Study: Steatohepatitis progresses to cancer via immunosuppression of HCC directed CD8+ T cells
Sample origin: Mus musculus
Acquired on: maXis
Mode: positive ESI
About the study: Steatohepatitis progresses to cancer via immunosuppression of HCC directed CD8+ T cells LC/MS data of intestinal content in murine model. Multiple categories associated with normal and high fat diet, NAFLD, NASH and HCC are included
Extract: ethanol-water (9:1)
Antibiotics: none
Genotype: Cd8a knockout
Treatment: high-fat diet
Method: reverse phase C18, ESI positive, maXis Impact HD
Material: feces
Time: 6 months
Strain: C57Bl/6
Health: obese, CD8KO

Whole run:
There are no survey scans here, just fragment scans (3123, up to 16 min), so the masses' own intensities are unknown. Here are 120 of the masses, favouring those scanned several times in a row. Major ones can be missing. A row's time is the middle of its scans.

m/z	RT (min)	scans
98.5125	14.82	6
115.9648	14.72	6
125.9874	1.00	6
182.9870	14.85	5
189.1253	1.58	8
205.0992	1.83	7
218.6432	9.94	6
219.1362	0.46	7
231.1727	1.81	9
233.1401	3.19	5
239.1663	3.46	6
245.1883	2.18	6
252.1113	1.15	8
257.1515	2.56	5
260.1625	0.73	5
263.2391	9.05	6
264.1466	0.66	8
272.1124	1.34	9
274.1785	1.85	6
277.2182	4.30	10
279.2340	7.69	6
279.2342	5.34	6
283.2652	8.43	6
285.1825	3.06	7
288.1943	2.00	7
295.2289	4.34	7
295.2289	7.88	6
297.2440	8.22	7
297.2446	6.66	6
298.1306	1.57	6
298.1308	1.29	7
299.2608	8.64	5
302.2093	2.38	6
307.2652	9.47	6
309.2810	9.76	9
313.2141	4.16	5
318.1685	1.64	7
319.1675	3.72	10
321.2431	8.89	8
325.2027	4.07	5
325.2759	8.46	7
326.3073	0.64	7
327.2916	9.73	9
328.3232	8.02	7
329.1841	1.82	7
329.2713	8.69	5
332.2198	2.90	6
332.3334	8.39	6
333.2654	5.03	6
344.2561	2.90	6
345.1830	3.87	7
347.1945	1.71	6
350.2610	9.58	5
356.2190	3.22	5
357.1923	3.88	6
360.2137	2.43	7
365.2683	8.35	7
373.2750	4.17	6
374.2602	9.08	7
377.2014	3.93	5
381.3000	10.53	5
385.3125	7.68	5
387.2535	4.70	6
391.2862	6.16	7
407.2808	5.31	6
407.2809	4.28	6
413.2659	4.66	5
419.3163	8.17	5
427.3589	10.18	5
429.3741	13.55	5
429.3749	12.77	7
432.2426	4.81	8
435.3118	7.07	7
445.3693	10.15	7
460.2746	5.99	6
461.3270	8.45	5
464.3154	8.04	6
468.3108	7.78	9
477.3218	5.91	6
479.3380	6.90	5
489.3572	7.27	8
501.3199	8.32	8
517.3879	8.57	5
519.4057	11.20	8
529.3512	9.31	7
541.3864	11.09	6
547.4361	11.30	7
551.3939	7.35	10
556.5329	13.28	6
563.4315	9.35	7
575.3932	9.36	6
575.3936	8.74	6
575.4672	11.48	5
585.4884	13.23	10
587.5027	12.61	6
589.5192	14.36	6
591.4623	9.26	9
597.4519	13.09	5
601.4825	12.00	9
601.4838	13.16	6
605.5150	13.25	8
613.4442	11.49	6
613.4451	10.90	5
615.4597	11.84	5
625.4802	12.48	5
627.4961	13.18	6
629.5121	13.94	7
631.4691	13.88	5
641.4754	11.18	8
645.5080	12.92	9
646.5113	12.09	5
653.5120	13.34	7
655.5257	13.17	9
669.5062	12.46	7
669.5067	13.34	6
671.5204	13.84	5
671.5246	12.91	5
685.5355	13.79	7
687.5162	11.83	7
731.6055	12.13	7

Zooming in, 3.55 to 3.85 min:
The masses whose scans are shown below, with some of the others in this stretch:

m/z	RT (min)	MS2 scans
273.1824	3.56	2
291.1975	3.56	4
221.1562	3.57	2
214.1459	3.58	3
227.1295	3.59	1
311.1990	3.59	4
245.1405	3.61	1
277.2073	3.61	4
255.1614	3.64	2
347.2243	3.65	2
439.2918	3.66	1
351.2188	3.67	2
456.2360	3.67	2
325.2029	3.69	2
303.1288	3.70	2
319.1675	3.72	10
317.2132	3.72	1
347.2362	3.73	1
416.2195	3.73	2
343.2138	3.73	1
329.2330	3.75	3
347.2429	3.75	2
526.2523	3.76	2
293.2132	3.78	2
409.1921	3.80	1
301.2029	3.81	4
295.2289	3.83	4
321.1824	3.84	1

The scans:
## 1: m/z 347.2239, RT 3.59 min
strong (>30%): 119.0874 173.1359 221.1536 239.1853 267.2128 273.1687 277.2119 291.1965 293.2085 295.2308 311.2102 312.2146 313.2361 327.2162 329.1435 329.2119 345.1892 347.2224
Best ion formula, uncertain: C21H31O4+. Some main peaks are unassigned, so the spectrum may be mixed.

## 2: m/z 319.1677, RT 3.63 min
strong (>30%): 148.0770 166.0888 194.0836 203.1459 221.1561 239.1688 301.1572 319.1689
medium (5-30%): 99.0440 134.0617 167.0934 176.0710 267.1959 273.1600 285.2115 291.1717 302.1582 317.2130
Best ion formula, uncertain: C17H23N2O4+.
Ranked candidates for C17H22N2O4 [M+H]+: CCc1c(Cc2[nH]c(C(=O)O)c(C)c2CC)[nH]c(C(=O)O)c1C, p=0.18; none of these, p=0.82
Peak formulas, by exact mass: 319.1689: C17H23N2O4+ precursor; 301.1572: C17H21N2O3+ (H2O lost); 291.1717: C16H23N2O3+ (CO lost); 273.1600: C16H21N2O2+ (CH2O2 lost); 221.1561: C14H21O2+ (C3H2N2O2 lost); 203.1459: C14H19O+; 194.0836: C10H12NO3+; 176.0710: C10H10NO2+; 166.0888: C9H12NO2+; 148.0770: C9H10NO+; 134.0617: C8H8NO+; 99.0440: C5H7O2+

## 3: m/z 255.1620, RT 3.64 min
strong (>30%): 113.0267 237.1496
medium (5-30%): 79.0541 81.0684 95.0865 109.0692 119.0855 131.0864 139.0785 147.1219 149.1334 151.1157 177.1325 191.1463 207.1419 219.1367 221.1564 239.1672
Best ion formula, uncertain: C14H23O4+. This scan alone may not settle the call.

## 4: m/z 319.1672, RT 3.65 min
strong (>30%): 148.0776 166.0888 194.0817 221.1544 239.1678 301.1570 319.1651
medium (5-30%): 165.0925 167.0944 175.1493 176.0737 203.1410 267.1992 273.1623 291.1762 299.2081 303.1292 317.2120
Best ion formula, uncertain: C17H23N2O4+.
Ranked candidates for C17H22N2O4 [M+H]+: CCc1c(Cc2[nH]c(C(=O)O)c(C)c2CC)[nH]c(C(=O)O)c1C, p=0.15; none of these, p=0.85
Peak formulas, by exact mass: 319.1651: C17H23N2O4+ precursor; 301.1570: C17H21N2O3+ (H2O lost); 273.1623: C16H21N2O2+ (CH2O2 lost); 221.1544: C14H21O2+ (C3H2N2O2 lost); 203.1410: C9H19N2O3+; 194.0817: C10H12NO3+; 175.1493: C13H19+; 166.0888: C9H12NO2+; 165.0925: C10H13O2+; 148.0776: C9H10NO+

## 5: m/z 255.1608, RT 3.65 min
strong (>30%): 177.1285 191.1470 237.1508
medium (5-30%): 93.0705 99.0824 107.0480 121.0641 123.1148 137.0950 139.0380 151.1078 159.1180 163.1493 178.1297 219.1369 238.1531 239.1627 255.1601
Best ion formula, uncertain: C14H23O4+.

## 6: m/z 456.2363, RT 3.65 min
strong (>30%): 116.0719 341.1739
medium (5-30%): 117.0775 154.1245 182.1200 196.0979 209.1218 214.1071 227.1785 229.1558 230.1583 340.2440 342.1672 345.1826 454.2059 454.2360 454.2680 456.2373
Fragments with one fitting formula: 154.1245 C9H16NO+, 116.0719 C5H10NO2+. Ranked ion formulas (unconfirmed): C21H34N3O8+, score 0.11. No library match.

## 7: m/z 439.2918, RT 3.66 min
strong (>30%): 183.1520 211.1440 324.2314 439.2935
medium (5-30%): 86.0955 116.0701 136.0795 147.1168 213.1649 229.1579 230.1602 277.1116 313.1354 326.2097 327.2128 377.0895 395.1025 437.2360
C22H39N4O5+; most likely C22H38N4O5 as [M+H]+. No structure assigned. Class: Polypeptides. This scan alone may not settle the call.
Peak formulas, by exact mass: 439.2935: C22H39N4O5+ precursor; 326.2097: C16H28N3O4+; 324.2314: C17H30N3O3+; 213.1649: C16H21+; 211.1440: C11H19N2O2+; 147.1168: C11H15+; 86.0955: C5H12N+

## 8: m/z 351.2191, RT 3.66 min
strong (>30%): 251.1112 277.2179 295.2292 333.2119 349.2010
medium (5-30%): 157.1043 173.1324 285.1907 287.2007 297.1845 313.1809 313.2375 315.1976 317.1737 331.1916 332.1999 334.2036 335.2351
C20H31O5+; most likely C20H30O5 as [M+H]+. No structure assigned.

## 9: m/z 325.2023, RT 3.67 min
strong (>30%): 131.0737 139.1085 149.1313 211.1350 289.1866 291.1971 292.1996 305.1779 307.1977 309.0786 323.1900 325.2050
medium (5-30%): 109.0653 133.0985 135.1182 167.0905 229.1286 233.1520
Fragments with one fitting formula: 135.1182 C10H15+. No formula scored well. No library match.

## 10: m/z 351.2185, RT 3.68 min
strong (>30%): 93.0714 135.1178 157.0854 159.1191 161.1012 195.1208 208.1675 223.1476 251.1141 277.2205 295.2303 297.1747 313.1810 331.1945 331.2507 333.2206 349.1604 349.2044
Precursor loses C2H2O3 to 277.2205. Fragments with one fitting formula: 135.1178 C10H15+, 93.0714 C7H9+. No formula scored well. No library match.

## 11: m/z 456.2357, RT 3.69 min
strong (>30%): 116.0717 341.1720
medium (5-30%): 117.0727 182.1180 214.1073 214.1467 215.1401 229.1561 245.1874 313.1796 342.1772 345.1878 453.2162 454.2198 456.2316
Fragments with one fitting formula: 116.0717 C5H10NO2+. Ranked ion formulas (unconfirmed): C21H34N3O8+, score 0.19. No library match.

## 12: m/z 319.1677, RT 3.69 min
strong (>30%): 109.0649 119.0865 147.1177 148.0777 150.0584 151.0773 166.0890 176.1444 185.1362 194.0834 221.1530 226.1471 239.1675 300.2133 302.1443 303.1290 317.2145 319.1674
Best ion formula, uncertain: C17H23N2O4+. This scan alone may not settle the call.

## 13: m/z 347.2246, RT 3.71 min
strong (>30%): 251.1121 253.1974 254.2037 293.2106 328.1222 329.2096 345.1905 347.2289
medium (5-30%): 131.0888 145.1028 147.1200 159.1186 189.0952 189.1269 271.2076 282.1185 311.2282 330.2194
Best ion formula, uncertain: C21H31O4+.

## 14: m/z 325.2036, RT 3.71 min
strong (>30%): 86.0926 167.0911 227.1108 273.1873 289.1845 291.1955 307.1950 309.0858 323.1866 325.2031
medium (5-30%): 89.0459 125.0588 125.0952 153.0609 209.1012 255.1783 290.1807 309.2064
Precursor loses H2O to 307.1950, 2 H2O to 289.1845. Ranked ion formulas (unconfirmed): C18H29O5+, score 0.83. The first would be C18H28O5 as [M+H]+. If C18H29O5+: fragments: 307.1950 C18H27O4+, 167.0911 C6H15O5+, 125.0588 C7H9O2+. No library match.

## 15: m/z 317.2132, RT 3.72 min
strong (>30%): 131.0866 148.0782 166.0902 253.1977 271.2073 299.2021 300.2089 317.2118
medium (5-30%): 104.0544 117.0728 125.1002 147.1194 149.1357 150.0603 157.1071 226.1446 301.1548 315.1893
Composition C20H29O3+; not identified further. Some main peaks are unassigned, so the spectrum may be mixed.

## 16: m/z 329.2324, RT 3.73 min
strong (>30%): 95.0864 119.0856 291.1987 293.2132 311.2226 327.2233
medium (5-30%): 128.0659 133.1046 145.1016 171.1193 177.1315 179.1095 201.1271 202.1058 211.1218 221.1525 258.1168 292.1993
Best ion formula, uncertain: C18H33O5+. Some main peaks are unassigned, so the spectrum may be mixed.

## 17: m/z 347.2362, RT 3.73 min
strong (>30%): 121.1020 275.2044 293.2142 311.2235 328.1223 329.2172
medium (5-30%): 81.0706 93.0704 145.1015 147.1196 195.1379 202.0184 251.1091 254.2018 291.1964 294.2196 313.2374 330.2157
Fragments with one fitting formula: 121.1020 C9H13+, 93.0704 C7H9+, 81.0706 C6H9+. No formula scored well. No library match.

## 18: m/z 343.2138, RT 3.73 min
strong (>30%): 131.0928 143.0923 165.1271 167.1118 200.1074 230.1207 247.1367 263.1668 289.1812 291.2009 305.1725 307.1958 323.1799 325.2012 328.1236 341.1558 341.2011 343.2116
Precursor loses 3 H2O to 289.1812. Fragments with one fitting formula: 143.0923 C5H11N4O+. Ranked ion formulas (unconfirmed): C19H27N4O2+, score 0.28. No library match.

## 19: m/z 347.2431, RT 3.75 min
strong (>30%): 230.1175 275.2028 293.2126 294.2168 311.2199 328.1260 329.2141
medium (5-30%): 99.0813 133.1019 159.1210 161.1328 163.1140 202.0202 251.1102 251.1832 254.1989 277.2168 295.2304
Best ion formula, uncertain: C18H35O6+. This scan alone may not settle the call.

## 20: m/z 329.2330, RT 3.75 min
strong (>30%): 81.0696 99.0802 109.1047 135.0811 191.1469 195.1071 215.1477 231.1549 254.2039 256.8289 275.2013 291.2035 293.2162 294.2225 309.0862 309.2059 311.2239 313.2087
Best ion formula, uncertain: C18H33O5+.

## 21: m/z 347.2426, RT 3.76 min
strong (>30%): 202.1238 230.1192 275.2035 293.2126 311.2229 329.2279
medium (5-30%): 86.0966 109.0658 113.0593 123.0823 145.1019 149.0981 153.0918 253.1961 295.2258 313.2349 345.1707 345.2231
Precursor loses 2 H2O to 311.2229, 3 H2O to 293.2126. Fragments with one fitting formula: 123.0823 C8H11O+, 86.0966 C5H12N+. Commonly read as 86.0966 (leucine or isoleucine immonium), though other structures fit. No formula scored well. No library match.

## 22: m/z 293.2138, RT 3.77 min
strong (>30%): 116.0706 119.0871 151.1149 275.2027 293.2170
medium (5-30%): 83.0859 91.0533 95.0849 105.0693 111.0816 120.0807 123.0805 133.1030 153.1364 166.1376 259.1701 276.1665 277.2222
Precursor loses H2O to 275.2027. Fragments with one fitting formula: 119.0871 C9H11+, 83.0859 C6H11+. No formula scored well. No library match.

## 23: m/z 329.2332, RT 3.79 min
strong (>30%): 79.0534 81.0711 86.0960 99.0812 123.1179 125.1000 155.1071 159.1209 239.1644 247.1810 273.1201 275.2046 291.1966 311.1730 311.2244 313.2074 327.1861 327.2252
Precursor loses H2O to 311.2244. Fragments with one fitting formula: 123.1179 C9H15+, 86.0960 C5H12N+, 81.0711 C6H9+. Commonly read as 86.0960 (leucine or isoleucine immonium), though other structures fit. No formula scored well. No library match.

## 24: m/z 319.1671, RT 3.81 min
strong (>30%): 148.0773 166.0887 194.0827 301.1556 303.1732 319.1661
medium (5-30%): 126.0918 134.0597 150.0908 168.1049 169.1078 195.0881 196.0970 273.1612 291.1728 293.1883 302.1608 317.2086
C17H23N2O4+; most likely C17H22N2O4 as [M+H]+. No structure assigned.
Peak formulas, by exact mass: 319.1661: C17H23N2O4+ precursor; 301.1556: C17H21N2O3+ (H2O lost); 291.1728: C16H23N2O3+ (CO lost); 273.1612: C16H21N2O2+ (CH2O2 lost); 196.0970: C10H14NO3+; 194.0827: C10H12NO3+; 166.0887: C9H12NO2+; 150.0908: C9H12NO+; 148.0773: C9H10NO+; 134.0597: C8H8NO+; 126.0918: C7H12NO+

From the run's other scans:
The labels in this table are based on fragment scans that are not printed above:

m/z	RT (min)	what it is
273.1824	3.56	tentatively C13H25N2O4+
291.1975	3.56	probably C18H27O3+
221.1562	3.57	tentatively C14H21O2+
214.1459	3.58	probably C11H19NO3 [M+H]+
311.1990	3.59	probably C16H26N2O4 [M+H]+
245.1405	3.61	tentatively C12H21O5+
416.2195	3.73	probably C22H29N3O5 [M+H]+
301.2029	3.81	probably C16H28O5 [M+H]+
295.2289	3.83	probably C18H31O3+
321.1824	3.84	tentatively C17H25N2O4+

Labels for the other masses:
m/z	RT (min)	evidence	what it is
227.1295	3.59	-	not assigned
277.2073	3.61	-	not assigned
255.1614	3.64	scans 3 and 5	tentatively C14H23O4+
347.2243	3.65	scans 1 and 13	tentatively C21H31O4+ (the spectrum may be mixed)
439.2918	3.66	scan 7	probably C22H38N4O5 [M+H]+
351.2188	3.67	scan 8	probably C20H30O5 [M+H]+
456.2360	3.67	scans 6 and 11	not assigned
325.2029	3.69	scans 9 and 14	not assigned
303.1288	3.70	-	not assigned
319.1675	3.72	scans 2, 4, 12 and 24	probably C17H22N2O4 [M+H]+
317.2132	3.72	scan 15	probably C20H29O3+ (the spectrum may be mixed)
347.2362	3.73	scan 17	not assigned
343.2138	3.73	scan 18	not assigned
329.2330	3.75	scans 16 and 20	tentatively C18H33O5+ (the spectrum may be mixed)
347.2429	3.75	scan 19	tentatively C18H35O6+
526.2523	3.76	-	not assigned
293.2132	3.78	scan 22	not assigned
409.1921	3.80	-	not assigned